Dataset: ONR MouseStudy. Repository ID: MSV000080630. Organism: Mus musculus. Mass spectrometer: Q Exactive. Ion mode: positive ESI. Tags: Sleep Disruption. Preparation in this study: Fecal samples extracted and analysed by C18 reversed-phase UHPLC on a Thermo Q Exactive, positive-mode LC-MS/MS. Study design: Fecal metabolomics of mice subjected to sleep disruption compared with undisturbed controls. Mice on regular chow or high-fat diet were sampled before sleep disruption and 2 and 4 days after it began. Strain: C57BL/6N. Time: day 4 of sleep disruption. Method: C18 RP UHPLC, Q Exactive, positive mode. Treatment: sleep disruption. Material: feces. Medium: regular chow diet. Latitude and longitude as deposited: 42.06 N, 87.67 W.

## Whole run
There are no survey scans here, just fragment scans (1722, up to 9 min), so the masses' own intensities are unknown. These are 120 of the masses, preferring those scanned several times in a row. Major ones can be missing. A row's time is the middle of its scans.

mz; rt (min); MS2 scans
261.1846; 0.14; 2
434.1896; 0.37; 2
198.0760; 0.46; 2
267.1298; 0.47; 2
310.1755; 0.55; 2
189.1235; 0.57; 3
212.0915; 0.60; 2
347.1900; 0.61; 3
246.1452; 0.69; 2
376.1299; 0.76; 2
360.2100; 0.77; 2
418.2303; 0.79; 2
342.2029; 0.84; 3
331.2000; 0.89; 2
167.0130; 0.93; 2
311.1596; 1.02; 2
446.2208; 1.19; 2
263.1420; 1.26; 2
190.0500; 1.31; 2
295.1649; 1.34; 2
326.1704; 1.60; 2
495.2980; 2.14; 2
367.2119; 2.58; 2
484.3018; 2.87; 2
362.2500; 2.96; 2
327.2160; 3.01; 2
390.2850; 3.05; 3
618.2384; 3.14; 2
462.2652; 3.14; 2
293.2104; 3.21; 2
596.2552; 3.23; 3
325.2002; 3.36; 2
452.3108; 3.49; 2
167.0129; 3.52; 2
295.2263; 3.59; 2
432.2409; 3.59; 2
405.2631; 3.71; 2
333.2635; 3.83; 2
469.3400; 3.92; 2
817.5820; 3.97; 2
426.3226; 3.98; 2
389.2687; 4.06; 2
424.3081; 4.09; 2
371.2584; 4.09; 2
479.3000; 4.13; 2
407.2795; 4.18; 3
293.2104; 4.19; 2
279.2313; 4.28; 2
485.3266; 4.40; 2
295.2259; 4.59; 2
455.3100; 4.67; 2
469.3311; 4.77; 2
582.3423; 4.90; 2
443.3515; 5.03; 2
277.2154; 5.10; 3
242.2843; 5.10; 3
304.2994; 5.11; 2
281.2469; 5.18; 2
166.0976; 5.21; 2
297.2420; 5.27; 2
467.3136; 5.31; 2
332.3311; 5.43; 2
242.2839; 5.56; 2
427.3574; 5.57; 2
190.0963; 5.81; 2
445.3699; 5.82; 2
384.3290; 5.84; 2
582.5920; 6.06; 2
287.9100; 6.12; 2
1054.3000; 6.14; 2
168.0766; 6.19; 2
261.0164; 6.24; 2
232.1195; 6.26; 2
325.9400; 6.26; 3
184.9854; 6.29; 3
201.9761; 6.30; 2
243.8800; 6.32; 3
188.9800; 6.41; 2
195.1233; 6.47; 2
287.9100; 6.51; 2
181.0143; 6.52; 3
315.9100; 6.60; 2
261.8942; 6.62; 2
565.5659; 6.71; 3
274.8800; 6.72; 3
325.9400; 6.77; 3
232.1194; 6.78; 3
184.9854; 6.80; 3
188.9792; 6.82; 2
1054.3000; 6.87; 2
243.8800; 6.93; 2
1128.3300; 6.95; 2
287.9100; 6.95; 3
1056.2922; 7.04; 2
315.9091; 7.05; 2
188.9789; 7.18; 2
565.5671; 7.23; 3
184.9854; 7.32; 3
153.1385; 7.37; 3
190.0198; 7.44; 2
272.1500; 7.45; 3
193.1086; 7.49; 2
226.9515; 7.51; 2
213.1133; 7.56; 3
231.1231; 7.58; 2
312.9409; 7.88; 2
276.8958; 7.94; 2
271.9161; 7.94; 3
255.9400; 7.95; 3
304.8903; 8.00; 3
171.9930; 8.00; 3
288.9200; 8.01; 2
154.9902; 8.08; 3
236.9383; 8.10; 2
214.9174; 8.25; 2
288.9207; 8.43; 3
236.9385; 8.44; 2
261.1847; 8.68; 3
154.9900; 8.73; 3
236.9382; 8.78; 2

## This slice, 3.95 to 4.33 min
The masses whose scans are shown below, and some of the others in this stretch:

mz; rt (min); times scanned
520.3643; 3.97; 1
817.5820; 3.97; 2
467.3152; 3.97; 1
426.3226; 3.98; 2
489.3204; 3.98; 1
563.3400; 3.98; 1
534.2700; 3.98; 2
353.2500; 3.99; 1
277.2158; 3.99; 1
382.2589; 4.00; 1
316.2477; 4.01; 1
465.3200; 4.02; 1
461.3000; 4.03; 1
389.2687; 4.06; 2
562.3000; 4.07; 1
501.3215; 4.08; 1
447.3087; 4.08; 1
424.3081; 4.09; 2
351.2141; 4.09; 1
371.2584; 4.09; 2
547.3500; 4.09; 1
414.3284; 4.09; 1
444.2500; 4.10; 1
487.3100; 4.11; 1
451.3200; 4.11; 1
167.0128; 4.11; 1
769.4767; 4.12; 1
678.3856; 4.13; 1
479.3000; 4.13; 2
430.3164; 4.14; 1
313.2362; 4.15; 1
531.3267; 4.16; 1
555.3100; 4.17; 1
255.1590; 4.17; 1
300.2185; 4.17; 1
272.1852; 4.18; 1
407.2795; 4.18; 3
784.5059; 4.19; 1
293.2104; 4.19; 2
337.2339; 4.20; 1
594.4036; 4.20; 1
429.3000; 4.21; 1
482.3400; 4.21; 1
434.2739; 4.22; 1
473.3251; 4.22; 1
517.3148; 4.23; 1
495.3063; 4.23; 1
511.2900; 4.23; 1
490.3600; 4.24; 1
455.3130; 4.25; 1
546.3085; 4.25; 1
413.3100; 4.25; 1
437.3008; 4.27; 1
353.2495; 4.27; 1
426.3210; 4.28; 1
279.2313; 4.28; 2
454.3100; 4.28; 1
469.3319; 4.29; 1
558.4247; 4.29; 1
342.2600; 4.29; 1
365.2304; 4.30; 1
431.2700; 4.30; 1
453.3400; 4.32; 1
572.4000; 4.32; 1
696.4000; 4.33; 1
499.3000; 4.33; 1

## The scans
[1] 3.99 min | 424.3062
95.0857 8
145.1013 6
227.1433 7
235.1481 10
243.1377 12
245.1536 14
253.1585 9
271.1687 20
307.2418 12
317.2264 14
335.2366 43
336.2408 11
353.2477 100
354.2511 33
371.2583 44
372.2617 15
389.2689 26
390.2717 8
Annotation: Tentatively 7-Ketodeoxycholic acid, CC(CCC(=O)O)C1CCC2C3C(=O)CC4CC(O)CCC4(C)C3CC(O)C12C (C24H38O5, [M+NH4]+). Confidence 0.65. Class: Steroids and steroid derivatives.
Structure candidates for C24H38O5 [M+NH4]+, most likely first: 65% 7-Ketodeoxycholic acid, CC(CCC(=O)O)C1CCC2C3C(=O)CC4CC(O)CCC4(C)C3CC(O)C12C | 35% something else
Peaks: 389.2689 = C24H37O4+ loss of H2O + NH3 | 371.2583 = C24H35O3+ loss of 2 H2O + NH3 | 353.2477 = C24H33O2+ | 335.2366 = C24H31O+ | 307.2418 = C23H31+ | 227.1433 = C16H19O+ | 145.1013 = C11H13+ | 95.0857 = C7H11+

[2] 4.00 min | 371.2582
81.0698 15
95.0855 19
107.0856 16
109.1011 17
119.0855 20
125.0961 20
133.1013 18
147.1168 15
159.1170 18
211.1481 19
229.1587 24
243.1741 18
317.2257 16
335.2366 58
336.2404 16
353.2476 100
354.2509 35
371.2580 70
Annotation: Comes out with scan 1, and together they fit one molecule, C24H38O5, as [M+NH4]+ there and [M+H-2H2O]+ here. So this ion is probably C24H35O3+.
Structure candidates for C24H38O5 [M+H-2H2O]+, most likely first: 12% CC(CCC(=O)O)C1CCC2C3C(=CC(O)C12C)C1(C)CCC(O)CC1CC3O | 10% CC(CCC(=O)O)C1CCC2C3C(=O)C(O)C4CC(O)CCC4(C)C3CCC12C | 3% CC(CCC(=O)O)C1CCC2C3C(O)C=C4CC(O)CCC4(C)C3C(O)CC12C | 75% something else
Peaks: 371.2580 = C24H35O3+ precursor | 353.2476 = C24H33O2+ loss of H2O | 335.2366 = C24H31O+ loss of 2 H2O | 317.2257 = C24H29+ loss of 3 H2O | 243.1741 = C17H23O+ | 229.1587 = C16H21O+ | 211.1481 = C16H19+ | 159.1170 = C12H15+ | 147.1168 = C11H15+ | 133.1013 = C10H13+ | 125.0961 = C8H13O+ | 119.0855 = C9H11+ | 109.1011 = C8H13+ | 107.0856 = C8H11+ | 95.0855 = C7H11+ | 81.0698 = C6H9+

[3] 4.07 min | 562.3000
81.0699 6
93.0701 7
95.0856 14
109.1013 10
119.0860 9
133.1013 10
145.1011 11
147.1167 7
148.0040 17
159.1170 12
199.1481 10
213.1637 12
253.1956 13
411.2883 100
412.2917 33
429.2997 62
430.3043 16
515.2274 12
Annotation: Fragments with one fitting formula: 159.1170 C12H15+, 147.1167 C11H15+, 145.1011 C11H13+, 133.1013 C10H13+, 119.0860 C9H11+, 109.1013 C8H13+, 95.0856 C7H11+, 93.0701 C7H9+, 81.0699 C6H9+.

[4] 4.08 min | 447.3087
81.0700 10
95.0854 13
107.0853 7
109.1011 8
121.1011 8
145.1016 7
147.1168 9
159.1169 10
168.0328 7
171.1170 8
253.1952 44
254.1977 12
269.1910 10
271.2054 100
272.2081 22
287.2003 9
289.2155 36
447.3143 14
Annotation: Likely formula C27H42O5 ([M+H]+, ion C27H43O5+). Confidence 0.87. Class: Steroids and steroid derivatives.
Peaks: 447.3143 = C27H43O5+ precursor | 289.2155 = C19H29O2+ | 287.2003 = C19H27O2+ | 271.2054 = C19H27O+ | 269.1910 = C19H25O+ | 253.1952 = C19H25+ | 171.1170 = C13H15+ | 159.1169 = C12H15+ | 147.1168 = C11H15+ | 145.1016 = C11H13+ | 121.1011 = C9H13+ | 109.1011 = C8H13+ | 107.0853 = C8H11+ | 95.0854 = C7H11+ | 81.0700 = C6H9+

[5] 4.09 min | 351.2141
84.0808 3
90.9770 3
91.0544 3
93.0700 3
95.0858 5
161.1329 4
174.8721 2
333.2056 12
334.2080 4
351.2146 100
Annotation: Mass differences fit H2O to 333.2056. Fragments with one fitting formula: 161.1329 C12H17+, 95.0858 C7H11+, 93.0700 C7H9+, 91.0544 C7H7+, 84.0808 C5H10N+. Possible markers: 91.0544 (benzyl or tropylium), 84.0808 (lysine or pipecolate immonium).

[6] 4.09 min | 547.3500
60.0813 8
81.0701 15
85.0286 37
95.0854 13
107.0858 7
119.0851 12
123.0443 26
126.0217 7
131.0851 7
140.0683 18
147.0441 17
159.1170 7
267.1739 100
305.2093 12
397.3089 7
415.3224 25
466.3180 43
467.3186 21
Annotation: Fragments with one fitting formula: 159.1170 C12H15+, 107.0858 C8H11+, 95.0854 C7H11+, 85.0286 C4H5O2+, 81.0701 C6H9+, 60.0813 C3H10N+. Possible markers: 85.0286 (the acylcarnitine marker). Formula candidates: C27H52N2O7P+, score 0.12.

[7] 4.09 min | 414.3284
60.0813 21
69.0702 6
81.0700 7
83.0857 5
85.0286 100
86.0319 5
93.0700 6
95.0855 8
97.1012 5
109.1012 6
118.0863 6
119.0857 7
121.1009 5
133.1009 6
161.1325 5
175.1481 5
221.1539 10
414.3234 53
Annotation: Fragments with one fitting formula: 161.1325 C12H17+, 133.1009 C10H13+, 119.0857 C9H11+, 118.0863 C5H12NO2+, 109.1012 C8H13+, 97.1012 C7H13+, 95.0855 C7H11+, 93.0700 C7H9+, 85.0286 C4H5O2+, 83.0857 C6H11+, 81.0700 C6H9+, 69.0702 C5H9+, 60.0813 C3H10N+. Possible markers: 85.0286 (the acylcarnitine marker).

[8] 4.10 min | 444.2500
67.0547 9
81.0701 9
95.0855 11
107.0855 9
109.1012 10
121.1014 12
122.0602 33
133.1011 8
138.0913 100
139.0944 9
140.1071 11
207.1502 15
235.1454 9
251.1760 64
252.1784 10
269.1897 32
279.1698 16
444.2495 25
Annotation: Fragments with one fitting formula: 133.1011 C10H13+, 121.1014 C9H13+, 109.1012 C8H13+, 107.0855 C8H11+, 95.0855 C7H11+, 81.0701 C6H9+, 67.0547 C5H7+. Formula candidates: C22H39NO6P+, score 0.46; C24H34N3O5+, score 0.21.

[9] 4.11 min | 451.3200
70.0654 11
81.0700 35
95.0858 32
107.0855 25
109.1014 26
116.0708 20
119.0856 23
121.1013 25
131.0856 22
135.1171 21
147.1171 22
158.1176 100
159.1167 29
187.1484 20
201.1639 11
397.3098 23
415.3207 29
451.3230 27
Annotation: Fragments with one fitting formula: 159.1167 C12H15+, 147.1171 C11H15+, 135.1171 C10H15+, 131.0856 C10H11+, 121.1013 C9H13+, 119.0856 C9H11+, 116.0708 C5H10NO2+, 109.1014 C8H13+, 107.0855 C8H11+, 95.0858 C7H11+, 81.0700 C6H9+, 70.0654 C4H8N+. Formula candidates: C24H44N4O2P+, score 0.08.

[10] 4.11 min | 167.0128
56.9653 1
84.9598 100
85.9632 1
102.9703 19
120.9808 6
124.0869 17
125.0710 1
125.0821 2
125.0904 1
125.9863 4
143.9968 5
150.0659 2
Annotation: Likely inorganic or metal-containing ion. Confidence 0.80.

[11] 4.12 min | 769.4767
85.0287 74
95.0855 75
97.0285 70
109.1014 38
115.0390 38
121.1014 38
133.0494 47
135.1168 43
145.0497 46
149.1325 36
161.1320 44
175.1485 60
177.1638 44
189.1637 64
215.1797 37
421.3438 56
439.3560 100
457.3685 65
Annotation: Fragments with one fitting formula: 149.1325 C11H17+, 135.1168 C10H15+, 121.1014 C9H13+, 115.0390 C5H7O3+, 109.1014 C8H13+, 95.0855 C7H11+, 85.0287 C4H5O2+.

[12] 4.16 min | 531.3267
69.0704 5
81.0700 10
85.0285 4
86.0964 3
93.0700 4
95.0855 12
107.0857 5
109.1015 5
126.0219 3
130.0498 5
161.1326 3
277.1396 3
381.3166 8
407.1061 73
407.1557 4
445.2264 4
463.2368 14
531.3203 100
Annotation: Fragments with one fitting formula: 130.0498 C5H8NO3+, 109.1015 C8H13+, 107.0857 C8H11+, 95.0855 C7H11+, 85.0285 C4H5O2+, 81.0700 C6H9+, 69.0704 C5H9+.

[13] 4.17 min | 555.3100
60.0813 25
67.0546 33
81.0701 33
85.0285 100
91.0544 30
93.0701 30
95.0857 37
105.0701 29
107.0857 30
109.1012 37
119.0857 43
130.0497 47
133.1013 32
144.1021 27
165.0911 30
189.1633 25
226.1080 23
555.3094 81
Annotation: Fragments with one fitting formula: 133.1013 C10H13+, 130.0497 C5H8NO3+, 119.0857 C9H11+, 109.1012 C8H13+, 107.0857 C8H11+, 105.0701 C8H9+, 95.0857 C7H11+, 93.0701 C7H9+, 91.0544 C7H7+, 85.0285 C4H5O2+, 81.0701 C6H9+, 67.0546 C5H7+, 60.0813 C3H10N+. Possible markers: 91.0544 (benzyl or tropylium), 85.0285 (the acylcarnitine marker).

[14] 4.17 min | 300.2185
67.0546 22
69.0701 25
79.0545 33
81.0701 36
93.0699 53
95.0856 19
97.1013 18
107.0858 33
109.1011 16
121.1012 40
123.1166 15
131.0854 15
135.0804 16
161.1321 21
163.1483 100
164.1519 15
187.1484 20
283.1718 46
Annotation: Likely formula C16H26O4 ([M+NH4]+, ion C16H30NO4+). A better scan would help confirm this. Confidence 0.85.
Peaks: 187.1484 = C14H19+ | 163.1483 = C12H19+ | 161.1321 = C12H17+ | 135.0804 = C9H11O+ | 131.0854 = C10H11+ | 123.1166 = C9H15+ | 121.1012 = C9H13+ | 109.1011 = C8H13+ | 107.0858 = C8H11+ | 97.1013 = C7H13+ | 95.0856 = C7H11+ | 93.0699 = C7H9+ | 81.0701 = C6H9+ | 79.0545 = C6H7+ | 69.0701 = C5H9+ | 67.0546 = C5H7+

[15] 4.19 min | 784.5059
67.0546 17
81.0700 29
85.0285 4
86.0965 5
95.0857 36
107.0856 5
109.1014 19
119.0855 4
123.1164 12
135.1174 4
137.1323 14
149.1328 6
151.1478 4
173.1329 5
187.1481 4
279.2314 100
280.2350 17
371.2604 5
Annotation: Fragments with one fitting formula: 149.1328 C11H17+, 137.1323 C10H17+, 109.1014 C8H13+, 95.0857 C7H11+, 86.0965 C5H12N+, 81.0700 C6H9+, 67.0546 C5H7+.

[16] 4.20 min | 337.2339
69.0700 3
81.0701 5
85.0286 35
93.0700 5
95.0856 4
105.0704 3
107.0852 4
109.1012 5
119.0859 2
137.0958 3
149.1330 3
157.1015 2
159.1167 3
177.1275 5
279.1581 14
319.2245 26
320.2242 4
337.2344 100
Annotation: Likely formula C18H34O4 ([M+Na]+, ion C18H34NaO4+). A better scan would help confirm this. Confidence 0.90.
Peaks: 337.2344 = C18H34NaO4+ precursor | 319.2245 = C18H32NaO3+ loss of H2O | 279.1581 = C14H24NaO4+ loss of C4H10 | 177.1275 = C12H17O+ | 159.1167 = C12H15+ | 157.1015 = C12H13+ | 149.1330 = C11H17+ | 137.0958 = C9H13O+ | 119.0859 = C9H11+ | 109.1012 = C8H13+ | 107.0852 = C8H11+ | 105.0704 = C8H9+ | 95.0856 = C7H11+ | 93.0700 = C7H9+ | 85.0286 = C4H5O2+ | 81.0701 = C6H9+ | 69.0700 = C5H9+

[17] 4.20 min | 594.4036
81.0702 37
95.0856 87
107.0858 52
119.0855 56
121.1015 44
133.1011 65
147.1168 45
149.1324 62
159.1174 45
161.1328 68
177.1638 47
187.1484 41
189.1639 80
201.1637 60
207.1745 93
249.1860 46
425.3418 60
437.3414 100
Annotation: Tentative composition C33H56NO8+. A better scan would help confirm this. Confidence 0.84.
Peaks: 437.3414 = C30H45O2+ | 425.3418 = C29H45O2+ | 249.1860 = C16H25O2+ | 207.1745 = C14H23O+ | 201.1637 = C15H21+ | 189.1639 = C14H21+ | 187.1484 = C14H19+ | 177.1638 = C13H21+ | 161.1328 = C12H17+ | 159.1174 = C12H15+ | 149.1324 = C11H17+ | 147.1168 = C11H15+ | 133.1011 = C10H13+ | 121.1015 = C9H13+ | 119.0855 = C9H11+ | 107.0858 = C8H11+ | 95.0856 = C7H11+ | 81.0702 = C6H9+

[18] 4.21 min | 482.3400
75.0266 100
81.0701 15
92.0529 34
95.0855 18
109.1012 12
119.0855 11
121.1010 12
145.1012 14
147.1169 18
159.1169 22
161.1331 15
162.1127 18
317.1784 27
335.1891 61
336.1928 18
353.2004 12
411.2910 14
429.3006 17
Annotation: Fragments with one fitting formula: 161.1331 C12H17+, 159.1169 C12H15+, 147.1169 C11H15+, 145.1012 C11H13+, 121.1010 C9H13+, 119.0855 C9H11+, 109.1012 C8H13+, 95.0855 C7H11+, 81.0701 C6H9+.

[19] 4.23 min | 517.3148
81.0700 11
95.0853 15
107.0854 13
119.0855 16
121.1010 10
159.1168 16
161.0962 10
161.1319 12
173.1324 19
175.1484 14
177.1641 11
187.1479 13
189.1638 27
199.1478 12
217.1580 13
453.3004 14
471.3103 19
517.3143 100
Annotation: Tentative composition C30H45O7+. Confidence 0.50.
Structure candidates for C30H44O7 [M+H]+, most likely first: 10% CC1(C(=O)O)CCC2(C)CCC3(C)C(=CC(=O)C4C(C)(CC(=O)O)C(C(C)(C)C(=O)O)CCC43C)C2C1 | 90% something else
Peaks: 517.3143 = C30H45O7+ precursor | 471.3103 = C29H43O5+ loss of CH2O2 | 453.3004 = C29H41O4+ loss of CH2O2 + H2O | 217.1580 = C15H21O+ | 199.1478 = C15H19+ | 189.1638 = C14H21+ | 187.1479 = C14H19+ | 177.1641 = C13H21+ | 175.1484 = C13H19+ | 173.1324 = C13H17+ | 161.1319 = C12H17+ | 161.0962 = C11H13O+ | 159.1168 = C12H15+ | 121.1010 = C9H13+ | 119.0855 = C9H11+ | 107.0854 = C8H11+ | 95.0853 = C7H11+ | 81.0700 = C6H9+

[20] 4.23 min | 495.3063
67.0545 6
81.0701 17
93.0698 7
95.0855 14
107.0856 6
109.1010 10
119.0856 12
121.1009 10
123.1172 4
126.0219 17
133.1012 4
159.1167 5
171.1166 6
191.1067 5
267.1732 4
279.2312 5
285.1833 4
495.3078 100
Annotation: Fragments with one fitting formula: 171.1166 C13H15+, 159.1167 C12H15+, 133.1012 C10H13+, 123.1172 C9H15+, 121.1009 C9H13+, 119.0856 C9H11+, 109.1010 C8H13+, 107.0856 C8H11+, 95.0855 C7H11+, 93.0698 C7H9+, 81.0701 C6H9+, 67.0545 C5H7+. Formula candidates: C26H43N2O7+, score 0.19.

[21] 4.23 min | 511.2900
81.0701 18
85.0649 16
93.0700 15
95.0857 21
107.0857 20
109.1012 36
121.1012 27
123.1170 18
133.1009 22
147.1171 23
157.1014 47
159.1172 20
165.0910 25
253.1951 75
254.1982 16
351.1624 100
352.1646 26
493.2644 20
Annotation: Fragments with one fitting formula: 159.1172 C12H15+, 157.1014 C12H13+, 147.1171 C11H15+, 133.1009 C10H13+, 123.1170 C9H15+, 121.1012 C9H13+, 109.1012 C8H13+, 107.0857 C8H11+, 95.0857 C7H11+, 93.0700 C7H9+, 81.0701 C6H9+.

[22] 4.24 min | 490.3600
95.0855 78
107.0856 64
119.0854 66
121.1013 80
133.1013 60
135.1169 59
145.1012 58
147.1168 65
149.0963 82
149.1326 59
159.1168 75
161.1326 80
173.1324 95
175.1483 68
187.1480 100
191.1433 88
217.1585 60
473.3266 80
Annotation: Fragments with one fitting formula: 173.1324 C13H17+, 161.1326 C12H17+, 159.1168 C12H15+, 149.1326 C11H17+, 147.1168 C11H15+, 145.1012 C11H13+, 135.1169 C10H15+, 133.1013 C10H13+, 121.1013 C9H13+, 119.0854 C9H11+, 107.0856 C8H11+, 95.0855 C7H11+.

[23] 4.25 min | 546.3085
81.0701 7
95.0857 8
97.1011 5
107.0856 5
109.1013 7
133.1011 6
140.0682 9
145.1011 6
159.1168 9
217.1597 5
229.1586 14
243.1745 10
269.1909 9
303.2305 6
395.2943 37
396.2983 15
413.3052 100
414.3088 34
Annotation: Tentative composition C27H48NO8S+.

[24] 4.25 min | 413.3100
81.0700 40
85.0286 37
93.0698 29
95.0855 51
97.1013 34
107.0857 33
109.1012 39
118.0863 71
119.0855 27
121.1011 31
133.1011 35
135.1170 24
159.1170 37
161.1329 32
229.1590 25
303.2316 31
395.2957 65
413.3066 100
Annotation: Fragments with one fitting formula: 161.1329 C12H17+, 159.1170 C12H15+, 135.1170 C10H15+, 133.1011 C10H13+, 121.1011 C9H13+, 119.0855 C9H11+, 118.0863 C5H12NO2+, 109.1012 C8H13+, 107.0857 C8H11+, 97.1013 C7H13+, 95.0855 C7H11+, 93.0698 C7H9+, 85.0286 C4H5O2+, 81.0700 C6H9+.

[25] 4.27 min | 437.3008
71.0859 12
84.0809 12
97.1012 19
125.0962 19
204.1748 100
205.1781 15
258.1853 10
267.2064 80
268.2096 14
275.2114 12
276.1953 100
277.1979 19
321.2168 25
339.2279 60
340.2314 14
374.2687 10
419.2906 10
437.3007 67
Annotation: Tentative composition C24H41N2O5+. Confidence 0.64.
Peaks: 437.3007 = C24H41N2O5+ precursor | 419.2906 = C24H39N2O4+ loss of H2O | 374.2687 = C23H36NO3+ loss of CH5NO2 | 339.2279 = C18H31N2O4+ loss of C6H10O | 321.2168 = C18H29N2O3+ | 276.1953 = C17H26NO2+ | 275.2114 = C17H27N2O+ | 267.2064 = C15H27N2O2+ | 258.1853 = C17H24NO+ | 204.1748 = C14H22N+ | 125.0962 = C8H13O+ | 97.1012 = C7H13+ | 84.0809 = C5H10N+ | 71.0859 = C5H11+

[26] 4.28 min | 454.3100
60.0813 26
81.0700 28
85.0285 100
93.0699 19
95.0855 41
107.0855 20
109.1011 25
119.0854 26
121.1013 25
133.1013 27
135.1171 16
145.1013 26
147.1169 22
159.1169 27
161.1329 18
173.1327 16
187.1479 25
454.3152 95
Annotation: Fragments with one fitting formula: 173.1327 C13H17+, 161.1329 C12H17+, 159.1169 C12H15+, 147.1169 C11H15+, 145.1013 C11H13+, 135.1171 C10H15+, 133.1013 C10H13+, 121.1013 C9H13+, 119.0854 C9H11+, 109.1011 C8H13+, 107.0855 C8H11+, 95.0855 C7H11+, 93.0699 C7H9+, 85.0285 C4H5O2+, 81.0700 C6H9+, 60.0813 C3H10N+. Possible markers: 85.0285 (the acylcarnitine marker). Formula candidates: C24H44N3O3S+, score 0.19.

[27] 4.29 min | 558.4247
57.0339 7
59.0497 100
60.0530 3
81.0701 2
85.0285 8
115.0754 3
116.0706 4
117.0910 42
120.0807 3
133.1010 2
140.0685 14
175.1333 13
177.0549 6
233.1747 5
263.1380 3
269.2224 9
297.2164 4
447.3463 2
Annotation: Tentatively PPG (9), CC(O)COC(C)COC(C)COC(C)COC(C)COC(C)COC(C)COC(C)COC(C)CO (C27H56O10, [M+NH4]+). A better scan would help confirm this. Confidence 0.51.
Structure candidates for C27H56O10 [M+NH4]+, most likely first: 51% PPG (9), CC(O)COC(C)COC(C)COC(C)COC(C)COC(C)COC(C)COC(C)COC(C)CO | 49% something else
Peaks: 233.1747 = C12H25O4+ | 177.0549 = C10H9O3+ | 175.1333 = C9H19O3+ | 117.0910 = C6H13O2+ | 85.0285 = C4H5O2+ | 59.0497 = C3H7O+ | 57.0339 = C3H5O+

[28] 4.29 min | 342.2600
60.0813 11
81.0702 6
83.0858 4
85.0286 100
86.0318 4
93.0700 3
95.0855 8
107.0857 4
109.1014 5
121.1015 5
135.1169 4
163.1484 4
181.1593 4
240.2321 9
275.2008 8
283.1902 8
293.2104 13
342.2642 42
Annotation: Fragments with one fitting formula: 121.1015 C9H13+, 109.1014 C8H13+, 95.0855 C7H11+, 85.0286 C4H5O2+, 81.0702 C6H9+, 60.0813 C3H10N+. Possible markers: 85.0286 (the acylcarnitine marker).

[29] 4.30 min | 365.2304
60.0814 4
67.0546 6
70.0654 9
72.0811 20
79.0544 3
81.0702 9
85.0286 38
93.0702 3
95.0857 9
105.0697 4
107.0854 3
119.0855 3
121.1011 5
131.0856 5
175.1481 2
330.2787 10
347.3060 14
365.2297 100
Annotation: Fragments with one fitting formula: 131.0856 C10H11+, 121.1011 C9H13+, 119.0855 C9H11+, 107.0854 C8H11+, 105.0697 C8H9+, 95.0857 C7H11+, 93.0702 C7H9+, 85.0286 C4H5O2+, 81.0702 C6H9+, 79.0544 C6H7+, 72.0811 C4H10N+, 70.0654 C4H8N+, 67.0546 C5H7+, 60.0814 C3H10N+. Possible markers: 85.0286 (the acylcarnitine marker), 70.0654 (proline immonium).

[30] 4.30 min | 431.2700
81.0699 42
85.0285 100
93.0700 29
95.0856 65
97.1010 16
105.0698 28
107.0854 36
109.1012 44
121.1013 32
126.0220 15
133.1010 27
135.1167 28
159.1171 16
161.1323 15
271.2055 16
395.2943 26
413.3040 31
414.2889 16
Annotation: Mass differences fit HCl to 395.2943. Fragments with one fitting formula: 161.1323 C12H17+, 159.1171 C12H15+, 135.1167 C10H15+, 133.1010 C10H13+, 121.1013 C9H13+, 109.1012 C8H13+, 107.0854 C8H11+, 105.0698 C8H9+, 97.1010 C7H13+, 95.0856 C7H11+, 93.0700 C7H9+, 85.0285 C4H5O2+, 81.0699 C6H9+. Formula candidates: C28H35N2O2+, score 0.12.

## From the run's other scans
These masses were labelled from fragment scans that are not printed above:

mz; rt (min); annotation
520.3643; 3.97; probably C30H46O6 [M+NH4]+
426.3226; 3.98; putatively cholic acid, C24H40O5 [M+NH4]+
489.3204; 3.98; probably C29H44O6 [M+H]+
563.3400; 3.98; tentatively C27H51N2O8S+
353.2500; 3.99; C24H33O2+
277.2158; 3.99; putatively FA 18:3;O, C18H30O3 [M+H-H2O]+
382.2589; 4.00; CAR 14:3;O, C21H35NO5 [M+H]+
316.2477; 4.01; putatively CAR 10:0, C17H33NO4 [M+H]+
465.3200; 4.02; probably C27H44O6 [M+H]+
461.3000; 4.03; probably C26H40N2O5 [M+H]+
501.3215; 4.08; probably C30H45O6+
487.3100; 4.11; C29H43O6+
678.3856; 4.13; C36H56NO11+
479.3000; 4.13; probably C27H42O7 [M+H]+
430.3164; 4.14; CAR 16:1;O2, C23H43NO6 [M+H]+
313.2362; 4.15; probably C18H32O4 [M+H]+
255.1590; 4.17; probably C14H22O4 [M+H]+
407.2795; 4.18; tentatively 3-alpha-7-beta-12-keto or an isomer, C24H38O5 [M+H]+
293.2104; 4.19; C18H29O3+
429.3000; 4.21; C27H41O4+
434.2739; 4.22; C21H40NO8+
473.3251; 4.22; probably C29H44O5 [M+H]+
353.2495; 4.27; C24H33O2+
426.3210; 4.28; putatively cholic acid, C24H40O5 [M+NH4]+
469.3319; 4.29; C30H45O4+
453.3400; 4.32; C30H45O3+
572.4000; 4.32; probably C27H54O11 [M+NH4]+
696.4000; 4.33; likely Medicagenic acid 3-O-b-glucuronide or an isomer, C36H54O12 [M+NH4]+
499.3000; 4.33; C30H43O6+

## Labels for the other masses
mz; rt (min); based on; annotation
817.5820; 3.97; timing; probably [2M+H]+ of the molecule that gives 426.3226 (putatively cholic acid)
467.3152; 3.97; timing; probably [M+H-2H2O]+ of the molecule that gives 520.3643 (C30H46O6)
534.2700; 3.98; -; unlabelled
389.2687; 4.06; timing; probably [M+H-H2O]+ of the molecule that gives 424.3081 (tentatively 7-Ketodeoxycholic acid)
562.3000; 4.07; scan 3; unlabelled
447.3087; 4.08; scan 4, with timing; probably [M+H-H2O]+ of the molecule that gives 465.3200 (C27H44O6)
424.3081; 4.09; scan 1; tentatively 7-Ketodeoxycholic acid, C24H38O5 [M+NH4]+
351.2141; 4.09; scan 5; unlabelled
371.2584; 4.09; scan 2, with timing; probably [M+H-2H2O]+ of the molecule that gives 424.3081 (tentatively 7-Ketodeoxycholic acid)
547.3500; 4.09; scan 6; unlabelled
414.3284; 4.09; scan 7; unlabelled
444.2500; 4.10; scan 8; unlabelled
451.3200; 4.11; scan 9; unlabelled
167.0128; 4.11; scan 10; probably an inorganic or metal-containing ion
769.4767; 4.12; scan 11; unlabelled
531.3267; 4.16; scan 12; unlabelled
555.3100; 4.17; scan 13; unlabelled
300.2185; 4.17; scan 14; probably C16H26O4 [M+NH4]+
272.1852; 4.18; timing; probably [M+NH4]+ of the molecule that gives 255.1590 (C14H22O4)
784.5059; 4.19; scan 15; unlabelled
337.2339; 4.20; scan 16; probably C18H34O4 [M+Na]+
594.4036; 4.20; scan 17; tentatively C33H56NO8+
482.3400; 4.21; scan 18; unlabelled
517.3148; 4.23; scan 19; tentatively C30H45O7+
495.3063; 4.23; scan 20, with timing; probably [M+Na]+ of the molecule that gives 473.3251 (C29H44O5)
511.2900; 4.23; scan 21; unlabelled
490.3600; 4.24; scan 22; unlabelled
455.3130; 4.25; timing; probably [M+H-H2O]+ of the molecule that gives 473.3251 (C29H44O5)
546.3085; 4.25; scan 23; tentatively C27H48NO8S+
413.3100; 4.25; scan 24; unlabelled
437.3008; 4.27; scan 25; tentatively C24H41N2O5+
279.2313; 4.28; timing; probably [M+H-2H2O]+ of the molecule that gives 337.2339 (C18H34O4)
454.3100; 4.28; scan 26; unlabelled
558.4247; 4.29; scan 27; tentatively PPG (9), C27H56O10 [M+NH4]+, usually a lab contaminant
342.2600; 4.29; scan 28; unlabelled
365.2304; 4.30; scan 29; unlabelled
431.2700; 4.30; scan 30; unlabelled

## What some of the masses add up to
- At 3.97 min, 2 masses probably come from one molecule, C30H46O6: 520.3643 [M+NH4]+ and 467.3152 [M+H-2H2O]+.
- At 3.98 min, 2 masses probably come from one molecule, putatively cholic acid (C24H40O5): 426.3226 [M+NH4]+ and 817.5820 [2M+H]+.
- At 4.02 min, 2 masses probably come from one molecule, C27H44O6: 465.3200 [M+H]+ and 447.3087 [M+H-H2O]+.
- At 4.09 min, 3 masses probably come from one molecule, tentatively 7-Ketodeoxycholic acid (C24H38O5): 424.3081 [M+NH4]+, 389.2687 [M+H-H2O]+ and 371.2584 [M+H-2H2O]+.
- At 4.17 min, 2 masses probably come from one molecule, C14H22O4: 255.1590 [M+H]+ and 272.1852 [M+NH4]+.
- At 4.20 min, 2 masses probably come from one molecule, C18H34O4: 337.2339 [M+Na]+ and 279.2313 [M+H-2H2O]+.
- At 4.22 min, 3 masses probably come from one molecule, C29H44O5: 473.3251 [M+H]+, 495.3063 [M+Na]+ and 455.3130 [M+H-H2O]+.